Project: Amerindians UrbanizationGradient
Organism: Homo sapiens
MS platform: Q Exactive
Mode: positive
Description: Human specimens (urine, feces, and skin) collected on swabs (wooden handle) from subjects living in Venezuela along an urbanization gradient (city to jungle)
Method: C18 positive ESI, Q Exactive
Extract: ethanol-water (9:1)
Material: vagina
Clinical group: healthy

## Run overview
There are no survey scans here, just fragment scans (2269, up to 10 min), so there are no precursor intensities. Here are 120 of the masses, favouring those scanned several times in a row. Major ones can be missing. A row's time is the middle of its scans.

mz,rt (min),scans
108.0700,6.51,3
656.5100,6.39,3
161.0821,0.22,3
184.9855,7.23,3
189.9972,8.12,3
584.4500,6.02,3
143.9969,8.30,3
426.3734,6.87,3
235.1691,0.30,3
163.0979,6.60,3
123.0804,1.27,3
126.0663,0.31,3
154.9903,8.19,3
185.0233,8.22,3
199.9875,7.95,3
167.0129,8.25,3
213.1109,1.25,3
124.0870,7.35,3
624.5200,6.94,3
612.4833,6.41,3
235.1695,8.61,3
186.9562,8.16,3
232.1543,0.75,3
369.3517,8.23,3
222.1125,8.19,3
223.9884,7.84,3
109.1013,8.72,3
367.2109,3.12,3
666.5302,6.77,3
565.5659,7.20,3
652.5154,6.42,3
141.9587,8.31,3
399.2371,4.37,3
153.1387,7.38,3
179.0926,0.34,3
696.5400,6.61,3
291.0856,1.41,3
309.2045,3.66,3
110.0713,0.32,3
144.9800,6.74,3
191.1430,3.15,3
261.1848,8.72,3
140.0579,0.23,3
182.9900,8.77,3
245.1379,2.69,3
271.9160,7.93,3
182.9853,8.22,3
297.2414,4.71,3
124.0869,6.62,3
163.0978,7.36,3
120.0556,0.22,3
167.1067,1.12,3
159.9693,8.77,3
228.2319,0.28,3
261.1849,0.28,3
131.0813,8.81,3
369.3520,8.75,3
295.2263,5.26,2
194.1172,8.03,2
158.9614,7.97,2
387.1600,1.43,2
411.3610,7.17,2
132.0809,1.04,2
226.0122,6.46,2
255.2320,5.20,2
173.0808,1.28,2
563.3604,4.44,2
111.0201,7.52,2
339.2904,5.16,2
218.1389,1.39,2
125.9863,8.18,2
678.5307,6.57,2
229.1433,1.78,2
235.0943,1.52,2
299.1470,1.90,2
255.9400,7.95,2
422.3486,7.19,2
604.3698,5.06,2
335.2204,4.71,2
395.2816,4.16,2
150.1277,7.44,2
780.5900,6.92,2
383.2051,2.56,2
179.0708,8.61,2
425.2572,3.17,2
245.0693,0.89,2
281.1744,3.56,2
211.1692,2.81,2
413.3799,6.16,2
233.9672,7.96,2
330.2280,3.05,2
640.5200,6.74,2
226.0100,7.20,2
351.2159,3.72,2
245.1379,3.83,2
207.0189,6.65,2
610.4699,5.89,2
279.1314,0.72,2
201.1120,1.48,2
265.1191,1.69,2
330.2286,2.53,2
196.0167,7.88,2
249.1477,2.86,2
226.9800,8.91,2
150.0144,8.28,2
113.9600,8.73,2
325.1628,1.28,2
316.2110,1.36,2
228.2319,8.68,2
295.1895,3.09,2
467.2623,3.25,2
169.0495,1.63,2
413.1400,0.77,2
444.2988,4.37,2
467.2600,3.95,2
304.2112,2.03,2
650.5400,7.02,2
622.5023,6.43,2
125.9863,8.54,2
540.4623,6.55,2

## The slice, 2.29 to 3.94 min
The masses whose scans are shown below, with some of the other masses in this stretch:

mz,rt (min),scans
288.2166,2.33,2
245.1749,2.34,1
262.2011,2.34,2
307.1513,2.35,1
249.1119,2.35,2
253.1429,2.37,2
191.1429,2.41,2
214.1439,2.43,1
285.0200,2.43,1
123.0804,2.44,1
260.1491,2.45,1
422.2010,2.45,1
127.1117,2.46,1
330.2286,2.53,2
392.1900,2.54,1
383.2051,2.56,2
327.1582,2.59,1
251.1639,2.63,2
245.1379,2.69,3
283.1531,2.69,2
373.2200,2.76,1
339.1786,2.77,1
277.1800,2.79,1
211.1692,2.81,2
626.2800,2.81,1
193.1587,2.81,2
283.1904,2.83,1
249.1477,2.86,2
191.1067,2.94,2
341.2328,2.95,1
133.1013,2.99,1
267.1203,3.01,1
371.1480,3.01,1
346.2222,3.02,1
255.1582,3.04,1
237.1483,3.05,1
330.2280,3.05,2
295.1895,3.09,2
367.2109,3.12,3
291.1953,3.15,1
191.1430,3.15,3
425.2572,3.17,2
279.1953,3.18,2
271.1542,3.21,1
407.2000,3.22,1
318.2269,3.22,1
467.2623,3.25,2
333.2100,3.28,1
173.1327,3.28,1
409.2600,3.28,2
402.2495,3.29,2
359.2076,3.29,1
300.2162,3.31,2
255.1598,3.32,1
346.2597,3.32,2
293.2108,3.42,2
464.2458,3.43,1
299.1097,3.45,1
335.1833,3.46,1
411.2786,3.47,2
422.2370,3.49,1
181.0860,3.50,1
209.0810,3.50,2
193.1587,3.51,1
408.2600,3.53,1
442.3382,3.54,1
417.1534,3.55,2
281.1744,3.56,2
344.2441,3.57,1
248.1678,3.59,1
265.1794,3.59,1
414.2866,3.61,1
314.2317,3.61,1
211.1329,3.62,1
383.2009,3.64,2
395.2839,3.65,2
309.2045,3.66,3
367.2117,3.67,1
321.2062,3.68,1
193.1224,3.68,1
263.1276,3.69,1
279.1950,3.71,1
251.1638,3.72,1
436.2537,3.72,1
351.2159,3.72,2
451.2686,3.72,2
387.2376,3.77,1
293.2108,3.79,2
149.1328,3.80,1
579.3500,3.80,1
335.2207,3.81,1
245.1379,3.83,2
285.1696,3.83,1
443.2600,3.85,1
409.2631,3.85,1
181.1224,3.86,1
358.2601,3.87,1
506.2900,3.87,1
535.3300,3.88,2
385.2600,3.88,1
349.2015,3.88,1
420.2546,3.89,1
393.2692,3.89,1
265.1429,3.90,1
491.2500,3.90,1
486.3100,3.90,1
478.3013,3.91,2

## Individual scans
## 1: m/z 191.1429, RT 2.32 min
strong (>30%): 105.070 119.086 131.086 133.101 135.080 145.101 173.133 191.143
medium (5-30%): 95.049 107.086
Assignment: Composition C13H19O+; not identified further.
Peaks:
  m/z 95.049 C6H7O+ loss of C7H12
  m/z 105.070 C8H9+ loss of C5H10O
  m/z 107.086 C8H11+ loss of C5H8O
  m/z 119.086 C9H11+ loss of C4H8O
  m/z 131.086 C10H11+ loss of C3H8O
  m/z 145.101 C11H13+ loss of C2H6O
  m/z 173.133 C13H17+ loss of H2O
  m/z 191.143 precursor

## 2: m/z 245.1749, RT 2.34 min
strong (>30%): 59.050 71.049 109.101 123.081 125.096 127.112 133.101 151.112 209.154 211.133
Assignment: Likely formula C13H24O4 ([M+H]+, ion C13H25O4+).
Peaks:
  m/z 59.050 C3H7O+ loss of C10H18O3
  m/z 71.049 C4H7O+ loss of C9H18O3
  m/z 109.101 C8H13+ loss of C5H12O4
  m/z 127.112 C8H15O+ loss of C5H10O3
  m/z 151.112 C10H15O+
  m/z 209.154 C13H21O2+ loss of 2 H2O
  m/z 211.133 C12H19O3+

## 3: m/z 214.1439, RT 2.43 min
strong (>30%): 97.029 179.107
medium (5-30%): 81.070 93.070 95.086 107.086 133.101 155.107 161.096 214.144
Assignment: Composition C11H20NO3+; not identified further.
Peaks:
  m/z 81.070 C6H9+ loss of C5H11NO3
  m/z 93.070 C7H9+ loss of C4H11NO3
  m/z 95.086 C7H11+ loss of C4H9NO3
  m/z 97.029 C5H5O2+ loss of C6H15NO
  m/z 107.086 C8H11+ loss of C3H9NO3
  m/z 155.107 C9H15O2+ loss of C2H5NO
  m/z 161.096 C11H13O+ loss of 2 H2O + NH3
  m/z 179.107 C11H15O2+ loss of H2O + NH3
  m/z 214.144 precursor

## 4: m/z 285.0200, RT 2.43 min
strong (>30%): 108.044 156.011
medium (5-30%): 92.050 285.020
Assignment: Putatively Sulfachloropyridazine (C10H9ClN4O2S, [M+H]+): Nc1ccc(S(=O)(=O)Nc2ccc(Cl)nn2)cc1 Alternative with the same formula: Sulfaclozine (Nc1ccc(S(=O)(=O)Nc2cncc(Cl)n2)cc1). Compound class: Benzene and substituted derivatives.
Peaks:
  m/z 92.050 C6H6N+ loss of C4H4ClN3O2S
  m/z 108.044 C6H6NO+ loss of C4H4ClN3OS
  m/z 156.011 C6H6NO2S+ loss of C4H4ClN3
  m/z 285.020 precursor

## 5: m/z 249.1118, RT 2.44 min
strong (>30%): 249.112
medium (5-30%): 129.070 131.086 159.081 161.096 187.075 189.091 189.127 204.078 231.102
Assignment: Composition C14H17O4+; not identified further.
Peaks:
  m/z 129.070 C10H9+ loss of C4H8O4
  m/z 131.086 C10H11+ loss of C4H6O4
  m/z 159.081 C11H11O+ loss of C3H6O3
  m/z 161.096 C11H13O+ loss of C3H4O3
  m/z 187.075 C12H11O2+ loss of C2H6O2
  m/z 189.091 C12H13O2+ loss of C2H4O2
  m/z 204.078 C12H12O3+•
  m/z 231.102 C14H15O3+ loss of H2O
  m/z 249.112 precursor

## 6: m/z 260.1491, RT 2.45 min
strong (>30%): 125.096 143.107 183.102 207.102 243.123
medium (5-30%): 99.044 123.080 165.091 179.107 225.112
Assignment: Likely formula C12H18O5 ([M+NH4]+, ion C12H22NO5+).
Peaks:
  m/z 99.044 C5H7O2+ loss of C7H15NO3
  m/z 143.107 C8H15O2+ loss of C4H7NO3
  m/z 165.091 C10H13O2+
  m/z 179.107 C11H15O2+
  m/z 183.102 C10H15O3+ loss of C2H7NO2
  m/z 207.102 C12H15O3+ loss of 2 H2O + NH3
  m/z 225.112 C12H17O4+ loss of H2O + NH3
  m/z 243.123 C12H19O5+ loss of NH3

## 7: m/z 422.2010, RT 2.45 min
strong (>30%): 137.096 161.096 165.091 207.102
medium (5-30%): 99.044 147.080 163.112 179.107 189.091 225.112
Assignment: Likely formula C18H28O10 ([M+NH4]+, ion C18H32NO10+).
Ranked candidates for C18H28O10 [M+NH4]+:
  CC(=CC=CCC(C)C(O)CC(=O)O)C(=O)OC1OC(CO)C(O)C(O)C1O, p=0.06
  CC(=CC=CCC(C)C(CC(=O)O)OC1OC(CO)C(O)C(O)C1O)C(=O)O, p=0.04
  something else, p=0.90
Peaks:
  m/z 99.044 C5H7O2+
  m/z 137.096 C9H13O+
  m/z 147.080 C10H11O+
  m/z 161.096 C11H13O+
  m/z 163.112 C11H15O+
  m/z 165.091 C10H13O2+
  m/z 179.107 C11H15O2+
  m/z 189.091 C12H13O2+
  m/z 207.102 C12H15O3+
  m/z 225.112 C12H17O4+ loss of C6H15NO6

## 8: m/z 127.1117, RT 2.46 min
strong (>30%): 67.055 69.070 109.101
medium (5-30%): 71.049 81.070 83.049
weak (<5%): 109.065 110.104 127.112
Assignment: Composition C8H15O+; not identified further.
Peaks:
  m/z 67.055 C5H7+ loss of C3H8O
  m/z 69.070 C5H9+ loss of C3H6O
  m/z 71.049 C4H7O+ loss of C4H8
  m/z 81.070 C6H9+ loss of C2H6O
  m/z 83.049 C5H7O+ loss of C3H8
  m/z 109.101 C8H13+ loss of H2O
  m/z 127.112 precursor

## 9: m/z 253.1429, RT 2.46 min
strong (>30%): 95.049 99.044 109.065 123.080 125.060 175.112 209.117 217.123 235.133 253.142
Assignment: Tentative composition C14H21O4+.
Peaks:
  m/z 95.049 C6H7O+ loss of C8H14O3
  m/z 99.044 C5H7O2+ loss of C9H14O2
  m/z 109.065 C7H9O+ loss of C7H12O3
  m/z 125.060 C7H9O2+ loss of C7H12O2
  m/z 175.112 C12H15O+ loss of C2H6O3
  m/z 209.117 C12H17O3+ loss of C2H4O
  m/z 217.123 C14H17O2+ loss of 2 H2O
  m/z 235.133 C14H19O3+ loss of H2O
  m/z 253.142 precursor

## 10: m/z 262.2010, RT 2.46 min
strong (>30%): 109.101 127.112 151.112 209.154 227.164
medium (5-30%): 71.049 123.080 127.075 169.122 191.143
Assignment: Comes out with scan 2, and the two masses fit one molecule, C13H24O4, as [M+H]+ there and [M+NH4]+ here. The ion is then C13H28NO4+.
Ranked candidates for C13H24O4 [M+NH4]+:
  CC(=O)CCC(O)C1(C)CCC(C(C)(C)O)O1, p=0.11
  something else, p=0.89
Peaks:
  m/z 71.049 C4H7O+ loss of C9H21NO3
  m/z 109.101 C8H13+
  m/z 127.075 C7H11O2+
  m/z 127.112 C8H15O+ loss of C5H13NO3
  m/z 151.112 C10H15O+
  m/z 169.122 C10H17O2+
  m/z 191.143 C13H19O+
  m/z 209.154 C13H21O2+ loss of 2 H2O + NH3
  m/z 227.164 C13H23O3+ loss of H2O + NH3

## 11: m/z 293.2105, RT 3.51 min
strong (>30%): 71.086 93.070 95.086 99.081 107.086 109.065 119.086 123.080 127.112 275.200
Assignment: Composition C18H29O3+; not identified further.
Peaks:
  m/z 71.086 C5H11+
  m/z 93.070 C7H9+
  m/z 95.086 C7H11+ loss of C11H18O3
  m/z 99.081 C6H11O+ loss of C12H18O2
  m/z 107.086 C8H11+ loss of C10H18O3
  m/z 109.065 C7H9O+ loss of C11H20O2
  m/z 119.086 C9H11+ loss of C9H18O3
  m/z 127.112 C8H15O+ loss of C10H14O2
  m/z 275.200 C18H27O2+ loss of H2O

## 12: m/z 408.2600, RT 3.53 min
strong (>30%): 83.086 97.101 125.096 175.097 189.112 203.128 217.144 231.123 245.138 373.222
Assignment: Likely formula C19H34O8 ([M+NH4]+, ion C19H38NO8+).
Peaks:
  m/z 83.086 C6H11+
  m/z 97.101 C7H13+
  m/z 175.097 C8H15O4+
  m/z 189.112 C9H17O4+
  m/z 203.128 C10H19O4+
  m/z 217.144 C11H21O4+ loss of C8H17NO4
  m/z 231.123 C11H19O5+ loss of C8H19NO3
  m/z 245.138 C12H21O5+ loss of C7H17NO3
  m/z 373.222 C19H33O7+ loss of H2O + NH3

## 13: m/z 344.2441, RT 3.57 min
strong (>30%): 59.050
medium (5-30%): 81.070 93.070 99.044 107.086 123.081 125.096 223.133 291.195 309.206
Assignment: Likely formula C18H30O5 ([M+NH4]+, ion C18H34NO5+).
Peaks:
  m/z 59.050 C3H7O+
  m/z 81.070 C6H9+
  m/z 93.070 C7H9+
  m/z 99.044 C5H7O2+
  m/z 107.086 C8H11+
  m/z 291.195 C18H27O3+ loss of 2 H2O + NH3
  m/z 309.206 C18H29O4+ loss of H2O + NH3

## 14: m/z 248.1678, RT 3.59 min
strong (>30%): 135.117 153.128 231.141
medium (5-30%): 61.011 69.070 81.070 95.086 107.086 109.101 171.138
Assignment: Composition C12H26NO2S+; not identified further.
Peaks:
  m/z 61.011 C2H5S+ loss of C10H21NO2
  m/z 69.070 C5H9+ loss of C7H17NO2S
  m/z 81.070 C6H9+
  m/z 95.086 C7H11+
  m/z 107.086 C8H11+
  m/z 109.101 C8H13+
  m/z 135.117 C10H15+
  m/z 153.128 C10H17O+
  m/z 171.138 C10H19O2+ loss of C2H7NS
  m/z 231.141 C12H23O2S+ loss of NH3

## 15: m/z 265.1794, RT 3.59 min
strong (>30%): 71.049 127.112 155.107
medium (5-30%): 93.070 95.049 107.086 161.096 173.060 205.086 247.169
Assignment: Composition C16H25O3+; not identified further.
Peaks:
  m/z 71.049 C4H7O+ loss of C12H18O2
  m/z 93.070 C7H9+ loss of C9H16O3
  m/z 95.049 C6H7O+ loss of C10H18O2
  m/z 107.086 C8H11+ loss of C8H14O3
  m/z 127.112 C8H15O+ loss of C8H10O2
  m/z 155.107 C9H15O2+ loss of C7H10O
  m/z 161.096 C11H13O+ loss of C5H12O2
  m/z 247.169 C16H23O2+ loss of H2O

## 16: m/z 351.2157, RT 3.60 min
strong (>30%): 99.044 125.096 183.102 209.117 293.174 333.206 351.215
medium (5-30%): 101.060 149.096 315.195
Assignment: Composition C20H31O5+; not identified further.
Peaks:
  m/z 99.044 C5H7O2+
  m/z 101.060 C5H9O2+
  m/z 149.096 C10H13O+
  m/z 183.102 C10H15O3+ loss of C10H16O2
  m/z 209.117 C12H17O3+ loss of C8H14O2
  m/z 293.174 C17H25O4+ loss of C3H6O
  m/z 315.195 C20H27O3+ loss of 2 H2O
  m/z 333.206 C20H29O4+ loss of H2O
  m/z 351.215 precursor

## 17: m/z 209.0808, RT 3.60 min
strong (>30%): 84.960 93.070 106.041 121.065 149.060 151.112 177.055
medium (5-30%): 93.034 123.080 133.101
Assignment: Composition C11H13O4+; not identified further.
Peaks:
  m/z 93.034 C6H5O+ loss of C5H8O3
  m/z 93.070 C7H9+ loss of C4H4O4
  m/z 106.041 C7H6O+•
  m/z 121.065 C8H9O+ loss of C3H4O3
  m/z 149.060 C9H9O2+ loss of C2H4O2
  m/z 177.055 C10H9O3+ loss of CH4O

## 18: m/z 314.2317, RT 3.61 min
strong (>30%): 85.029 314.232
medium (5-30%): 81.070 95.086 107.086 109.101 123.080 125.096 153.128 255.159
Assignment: acylcarnitine; CAR 10:1; C17H31NO4; [M+H]+.
Peaks:
  m/z 81.070 C6H9+
  m/z 85.029 C4H5O2+
  m/z 95.086 C7H11+
  m/z 107.086 C8H11+
  m/z 109.101 C8H13+
  m/z 153.128 C10H17O+ loss of C7H15NO3
  m/z 255.159 C14H23O4+ loss of C3H9N
  m/z 314.232 precursor

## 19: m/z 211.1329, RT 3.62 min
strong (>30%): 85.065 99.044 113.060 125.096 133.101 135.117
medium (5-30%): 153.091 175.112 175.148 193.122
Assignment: Composition C12H19O3+; not identified further.
Peaks:
  m/z 85.065 C5H9O+ loss of C7H10O2
  m/z 99.044 C5H7O2+ loss of C7H12O
  m/z 113.060 C6H9O2+ loss of C6H10O
  m/z 135.117 C10H15+ loss of C2H4O3
  m/z 153.091 C9H13O2+ loss of C3H6O
  m/z 175.112 C12H15O+ loss of 2 H2O
  m/z 193.122 C12H17O2+ loss of H2O

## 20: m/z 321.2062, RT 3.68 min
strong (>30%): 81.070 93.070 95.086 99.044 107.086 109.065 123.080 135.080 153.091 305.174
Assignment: Likely formula C19H28O4 ([M+H]+, ion C19H29O4+).
Ranked candidates for C19H28O4 [M+H]+:
  10beta-Hydroxy-6beta-isobutyrylfuranoeremophilane, Cc1coc2c1C(OC(=O)C(C)C)C1(C)C(C)CCCC1(O)C2, p=0.05
  CC(=CC=CC(C)=CCC(O)CC(C)O)C=C(C)C=CC(=O)O, p=0.04
  CC(C=CC1(O)C(C)=C(CC(C)C)C(=O)CC1(C)C)=CC(=O)O, p=0.04
  something else, p=0.87
Peaks:
  m/z 81.070 C6H9+
  m/z 93.070 C7H9+
  m/z 95.086 C7H11+
  m/z 99.044 C5H7O2+
  m/z 107.086 C8H11+
  m/z 109.065 C7H9O+
  m/z 153.091 C9H13O2+ loss of C10H16O2
  m/z 305.174 C18H25O4+ loss of CH4

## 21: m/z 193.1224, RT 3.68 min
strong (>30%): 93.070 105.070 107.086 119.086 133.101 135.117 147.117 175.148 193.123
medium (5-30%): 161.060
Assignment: Composition C12H17O2+; not identified further.
Ranked candidates for C12H18O3 [M+H-H2O]+:
  Jasmonic acid, CCC=CCC1C(=O)CCC1CC(=O)O, p=0.11
  something else, p=0.89
Peaks:
  m/z 93.070 C7H9+ loss of C5H8O2
  m/z 105.070 C8H9+ loss of C4H8O2
  m/z 107.086 C8H11+ loss of C4H6O2
  m/z 119.086 C9H11+ loss of C3H6O2
  m/z 135.117 C10H15+ loss of C2H2O2
  m/z 147.117 C11H15+ loss of CH2O2
  m/z 193.123 precursor

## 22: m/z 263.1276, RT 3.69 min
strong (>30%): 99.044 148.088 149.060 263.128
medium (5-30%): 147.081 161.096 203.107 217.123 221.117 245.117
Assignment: Composition C15H19O4+; not identified further.
Peaks:
  m/z 99.044 C5H7O2+ loss of C10H12O2
  m/z 147.081 C10H11O+ loss of C5H8O3
  m/z 148.088 C10H12O+•
  m/z 149.060 C9H9O2+ loss of C6H10O2
  m/z 161.096 C11H13O+ loss of C4H6O3
  m/z 203.107 C13H15O2+ loss of C2H4O2
  m/z 217.123 C14H17O2+ loss of CH2O2
  m/z 221.117 C13H17O3+ loss of C2H2O
  m/z 245.117 C15H17O3+ loss of H2O
  m/z 263.128 precursor

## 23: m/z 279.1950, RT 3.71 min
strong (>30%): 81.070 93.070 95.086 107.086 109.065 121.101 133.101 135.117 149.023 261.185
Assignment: Composition C17H27O3+; not identified further.
Peaks:
  m/z 81.070 C6H9+ loss of C11H18O3
  m/z 93.070 C7H9+ loss of C10H18O3
  m/z 95.086 C7H11+ loss of C10H16O3
  m/z 107.086 C8H11+ loss of C9H16O3
  m/z 109.065 C7H9O+ loss of C10H18O2
  m/z 135.117 C10H15+ loss of C7H12O3
  m/z 261.185 C17H25O2+ loss of H2O

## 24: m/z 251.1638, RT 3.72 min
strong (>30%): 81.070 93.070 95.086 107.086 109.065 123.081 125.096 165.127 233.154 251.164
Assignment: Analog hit: FA 18:3;O2 | [M+H-H2O]+ | delta -42.0470 | -C3H6. That gives C15H23O3+. The link is tentative.
Peaks:
  m/z 81.070 C6H9+ loss of C9H14O3
  m/z 93.070 C7H9+ loss of C8H14O3
  m/z 95.086 C7H11+ loss of C8H12O3
  m/z 107.086 C8H11+ loss of C7H12O3
  m/z 109.065 C7H9O+ loss of C8H14O2
  m/z 233.154 C15H21O2+ loss of H2O
  m/z 251.164 precursor

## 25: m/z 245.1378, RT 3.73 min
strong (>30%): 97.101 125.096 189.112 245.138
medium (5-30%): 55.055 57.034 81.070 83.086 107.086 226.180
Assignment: Composition C12H21O5+; not identified further.
Peaks:
  m/z 55.055 C4H7+ loss of C8H14O5
  m/z 57.034 C3H5O+ loss of C9H16O4
  m/z 81.070 C6H9+ loss of C6H12O5
  m/z 83.086 C6H11+ loss of C6H10O5
  m/z 97.101 C7H13+ loss of C5H8O5
  m/z 107.086 C8H11+ loss of C4H10O5
  m/z 189.112 C9H17O4+ loss of C3H4O
  m/z 245.138 precursor

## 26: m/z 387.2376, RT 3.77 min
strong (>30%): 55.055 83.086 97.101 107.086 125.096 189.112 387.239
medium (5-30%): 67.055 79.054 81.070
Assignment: Composition C20H35O7+; not identified further.
Peaks:
  m/z 55.055 C4H7+
  m/z 67.055 C5H7+
  m/z 79.054 C6H7+
  m/z 81.070 C6H9+
  m/z 83.086 C6H11+
  m/z 97.101 C7H13+
  m/z 107.086 C8H11+
  m/z 189.112 C9H17O4+ loss of C11H18O3
  m/z 387.239 precursor

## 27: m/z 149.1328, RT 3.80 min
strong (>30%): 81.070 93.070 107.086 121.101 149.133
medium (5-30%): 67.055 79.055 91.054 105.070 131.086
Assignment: Composition C11H17+; not identified further.
Peaks:
  m/z 67.055 C5H7+ loss of C6H10
  m/z 79.055 C6H7+ loss of C5H10
  m/z 81.070 C6H9+ loss of C5H8
  m/z 91.054 C7H7+ loss of C4H10
  m/z 93.070 C7H9+ loss of C4H8
  m/z 105.070 C8H9+ loss of C3H8
  m/z 107.086 C8H11+ loss of C3H6
  m/z 149.133 precursor

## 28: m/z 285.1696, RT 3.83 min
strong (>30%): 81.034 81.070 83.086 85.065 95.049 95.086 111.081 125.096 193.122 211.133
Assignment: Likely formula C15H24O5 ([M+H]+, ion C15H25O5+).
Ranked candidates for C15H24O5 [M+H]+:
  O=C(CCCCCCCc1ccco1)OCC(O)CO (in silico), p=0.11
  CCC=CCC1C(=O)CCC1CC(=O)OCC(O)CO, p=0.10
  something else, p=0.79
Peaks:
  m/z 81.034 C5H5O+
  m/z 81.070 C6H9+
  m/z 83.086 C6H11+
  m/z 85.065 C5H9O+
  m/z 95.049 C6H7O+ loss of C9H18O4
  m/z 95.086 C7H11+ loss of C8H14O5
  m/z 111.081 C7H11O+ loss of C8H14O4
  m/z 193.122 C12H17O2+ loss of C3H8O3
  m/z 211.133 C12H19O3+ loss of C3H6O2

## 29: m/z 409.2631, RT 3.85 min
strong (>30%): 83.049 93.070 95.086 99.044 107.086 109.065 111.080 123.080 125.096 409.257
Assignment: Tentative composition C19H38NO8+. The selected precursor is its M+1 isotope peak.

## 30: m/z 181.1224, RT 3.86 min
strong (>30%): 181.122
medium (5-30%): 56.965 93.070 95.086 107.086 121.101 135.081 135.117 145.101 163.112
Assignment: Composition C11H17O2+; not identified further.
Peaks:
  m/z 93.070 C7H9+ loss of C4H8O2
  m/z 95.086 C7H11+ loss of C4H6O2
  m/z 107.086 C8H11+ loss of C3H6O2
  m/z 135.117 C10H15+ loss of CH2O2
  m/z 145.101 C11H13+ loss of 2 H2O
  m/z 163.112 C11H15O+ loss of H2O
  m/z 181.122 precursor

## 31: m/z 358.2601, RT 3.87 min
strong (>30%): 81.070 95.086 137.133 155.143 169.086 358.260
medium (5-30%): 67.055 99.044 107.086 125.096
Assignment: Tentative composition C19H36NO5+.
Peaks:
  m/z 67.055 C5H7+
  m/z 81.070 C6H9+
  m/z 95.086 C7H11+
  m/z 99.044 C5H7O2+
  m/z 107.086 C8H11+
  m/z 137.133 C10H17+
  m/z 155.143 C10H19O+
  m/z 169.086 C9H13O3+ loss of C10H23NO2
  m/z 358.260 precursor

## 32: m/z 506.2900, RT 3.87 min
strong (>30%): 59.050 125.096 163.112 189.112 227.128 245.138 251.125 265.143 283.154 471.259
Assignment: By mass alone: 59.050 C3H7O+.

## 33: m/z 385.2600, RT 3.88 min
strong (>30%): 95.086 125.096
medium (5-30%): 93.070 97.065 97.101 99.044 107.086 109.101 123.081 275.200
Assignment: Tentative composition C21H37O6+.
Peaks:
  m/z 93.070 C7H9+
  m/z 95.086 C7H11+
  m/z 97.065 C6H9O+
  m/z 97.101 C7H13+
  m/z 99.044 C5H7O2+
  m/z 107.086 C8H11+
  m/z 109.101 C8H13+
  m/z 275.200 C18H27O2+

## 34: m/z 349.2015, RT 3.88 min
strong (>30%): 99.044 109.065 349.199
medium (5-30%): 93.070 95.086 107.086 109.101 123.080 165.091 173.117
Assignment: Composition C20H29O5+; not identified further. A better scan would help confirm this.
Peaks:
  m/z 93.070 C7H9+
  m/z 95.086 C7H11+
  m/z 99.044 C5H7O2+
  m/z 107.086 C8H11+
  m/z 109.065 C7H9O+
  m/z 109.101 C8H13+
  m/z 165.091 C10H13O2+ loss of C10H16O3
  m/z 173.117 C9H17O3+ loss of C11H12O2
  m/z 349.199 precursor

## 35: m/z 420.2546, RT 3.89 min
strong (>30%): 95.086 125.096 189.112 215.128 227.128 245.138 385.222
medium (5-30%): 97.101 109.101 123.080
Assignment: Ranked ion formulas (unconfirmed): C18H39NNaO8+ 0.82. If right, neutral C18H39NO8, [M+Na]+. If C18H39NNaO8+: peaks explained: 227.128 C12H19O4+, 215.128 C11H19O4+, 189.112 C9H17O4+, 109.101 C8H13+, 97.101 C7H13+, 95.086 C7H11+.

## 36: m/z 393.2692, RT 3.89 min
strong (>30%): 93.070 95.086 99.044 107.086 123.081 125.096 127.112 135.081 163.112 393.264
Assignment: Ranked ion formulas (unconfirmed): C17H37N4O6+ 0.48. By mass alone: 163.112 C11H15O+, 107.086 C8H11+, 95.086 C7H11+, 93.070 C7H9+.

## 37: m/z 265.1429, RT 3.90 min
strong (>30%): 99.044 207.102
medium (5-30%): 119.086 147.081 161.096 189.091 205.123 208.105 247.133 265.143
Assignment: Composition C15H21O4+; not identified further.
Peaks:
  m/z 99.044 C5H7O2+ loss of C10H14O2
  m/z 119.086 C9H11+ loss of C6H10O4
  m/z 147.081 C10H11O+ loss of C5H10O3
  m/z 161.096 C11H13O+ loss of C4H8O3
  m/z 189.091 C12H13O2+ loss of C3H8O2
  m/z 205.123 C13H17O2+ loss of C2H4O2
  m/z 207.102 C12H15O3+ loss of C3H6O
  m/z 247.133 C15H19O3+ loss of H2O
  m/z 265.143 precursor

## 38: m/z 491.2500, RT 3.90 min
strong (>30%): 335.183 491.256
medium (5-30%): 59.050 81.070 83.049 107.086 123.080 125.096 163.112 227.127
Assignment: By mass alone: 163.112 C11H15O+, 107.086 C8H11+, 83.049 C5H7O+, 81.070 C6H9+, 59.050 C3H7O+.

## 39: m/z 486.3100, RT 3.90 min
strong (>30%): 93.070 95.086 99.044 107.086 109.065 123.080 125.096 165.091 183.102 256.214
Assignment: By mass alone: 107.086 C8H11+, 95.086 C7H11+, 93.070 C7H9+.

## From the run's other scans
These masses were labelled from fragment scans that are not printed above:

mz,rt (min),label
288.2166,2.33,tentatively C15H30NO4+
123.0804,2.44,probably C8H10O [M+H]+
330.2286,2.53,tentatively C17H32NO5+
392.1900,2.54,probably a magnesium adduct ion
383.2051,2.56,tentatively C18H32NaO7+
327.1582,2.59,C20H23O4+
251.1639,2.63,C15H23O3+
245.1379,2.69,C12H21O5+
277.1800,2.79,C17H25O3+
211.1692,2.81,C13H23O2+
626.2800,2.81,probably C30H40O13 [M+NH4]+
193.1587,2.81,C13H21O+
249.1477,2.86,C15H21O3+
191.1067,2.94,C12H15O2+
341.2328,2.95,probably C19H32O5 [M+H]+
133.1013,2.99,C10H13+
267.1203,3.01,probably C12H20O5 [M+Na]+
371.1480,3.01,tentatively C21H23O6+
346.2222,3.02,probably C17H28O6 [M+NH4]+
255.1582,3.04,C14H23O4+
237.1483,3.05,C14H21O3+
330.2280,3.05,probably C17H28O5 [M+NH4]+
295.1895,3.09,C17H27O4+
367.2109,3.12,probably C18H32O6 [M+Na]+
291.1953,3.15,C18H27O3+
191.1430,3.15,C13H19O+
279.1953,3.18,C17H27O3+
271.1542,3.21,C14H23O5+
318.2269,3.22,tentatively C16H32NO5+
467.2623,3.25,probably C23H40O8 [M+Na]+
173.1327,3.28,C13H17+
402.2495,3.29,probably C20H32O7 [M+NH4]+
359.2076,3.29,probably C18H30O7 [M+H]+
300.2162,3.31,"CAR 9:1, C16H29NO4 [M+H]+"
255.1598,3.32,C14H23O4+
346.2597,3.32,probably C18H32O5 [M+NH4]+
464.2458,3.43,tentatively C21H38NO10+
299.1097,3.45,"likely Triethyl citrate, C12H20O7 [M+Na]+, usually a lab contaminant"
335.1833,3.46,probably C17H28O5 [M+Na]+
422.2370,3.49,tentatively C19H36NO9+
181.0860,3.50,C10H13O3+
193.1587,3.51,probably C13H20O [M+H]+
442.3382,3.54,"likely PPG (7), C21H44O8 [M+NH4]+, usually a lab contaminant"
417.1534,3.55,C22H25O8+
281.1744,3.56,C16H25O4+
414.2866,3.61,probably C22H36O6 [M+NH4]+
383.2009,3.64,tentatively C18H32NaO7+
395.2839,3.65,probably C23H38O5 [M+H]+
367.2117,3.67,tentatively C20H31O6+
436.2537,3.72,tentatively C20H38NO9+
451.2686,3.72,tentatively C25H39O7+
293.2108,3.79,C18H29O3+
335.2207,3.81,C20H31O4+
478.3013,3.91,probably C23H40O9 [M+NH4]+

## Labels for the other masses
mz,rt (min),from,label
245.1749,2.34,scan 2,probably C13H24O4 [M+H]+
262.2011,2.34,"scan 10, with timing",probably [M+NH4]+ of the molecule that gives 245.1749 (C13H24O4)
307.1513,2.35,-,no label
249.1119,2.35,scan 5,C14H17O4+
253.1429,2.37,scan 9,tentatively C14H21O4+
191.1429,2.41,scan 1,C13H19O+
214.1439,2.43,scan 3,C11H20NO3+
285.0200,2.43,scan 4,"putatively Sulfachloropyridazine or an isomer, C10H9ClN4O2S [M+H]+, often an added standard"
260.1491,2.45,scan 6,probably C12H18O5 [M+NH4]+
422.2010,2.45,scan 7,probably C18H28O10 [M+NH4]+
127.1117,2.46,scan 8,C8H15O+
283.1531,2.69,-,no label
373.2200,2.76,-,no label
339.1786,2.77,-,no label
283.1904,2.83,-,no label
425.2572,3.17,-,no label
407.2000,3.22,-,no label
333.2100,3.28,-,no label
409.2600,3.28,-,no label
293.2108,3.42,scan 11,C18H29O3+
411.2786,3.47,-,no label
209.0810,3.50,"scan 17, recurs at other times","C11H13O4+ (perhaps background, or a peak's tail)"
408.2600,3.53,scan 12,probably C19H34O8 [M+NH4]+
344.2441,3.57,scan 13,probably C18H30O5 [M+NH4]+
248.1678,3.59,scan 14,C12H26NO2S+
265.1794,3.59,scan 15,C16H25O3+
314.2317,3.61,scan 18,"CAR 10:1, C17H31NO4 [M+H]+"
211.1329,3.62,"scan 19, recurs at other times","C12H19O3+ (perhaps background, or a peak's tail)"
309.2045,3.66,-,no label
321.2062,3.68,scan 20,probably C19H28O4 [M+H]+
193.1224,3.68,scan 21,C12H17O2+
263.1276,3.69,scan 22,C15H19O4+
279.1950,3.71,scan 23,C17H27O3+
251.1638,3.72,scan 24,C15H23O3+
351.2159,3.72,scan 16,C20H31O5+
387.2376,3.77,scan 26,C20H35O7+
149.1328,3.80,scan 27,C11H17+
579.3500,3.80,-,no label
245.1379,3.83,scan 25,C12H21O5+
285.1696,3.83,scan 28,probably C15H24O5 [M+H]+
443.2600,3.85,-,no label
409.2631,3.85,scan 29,perhaps an isotope peak of C19H38NO8+
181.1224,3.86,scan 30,C11H17O2+
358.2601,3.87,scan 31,tentatively C19H36NO5+
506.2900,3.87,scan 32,no label
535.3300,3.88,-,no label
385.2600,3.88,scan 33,tentatively C21H37O6+
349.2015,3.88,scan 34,probably C20H29O5+
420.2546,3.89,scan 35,no label
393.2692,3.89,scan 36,no label
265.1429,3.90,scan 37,C15H21O4+
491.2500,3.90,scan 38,no label
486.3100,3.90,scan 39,no label

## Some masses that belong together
- At 2.34 min, 2 masses probably come from one molecule, C13H24O4: 245.1749 [M+H]+ and 262.2011 [M+NH4]+.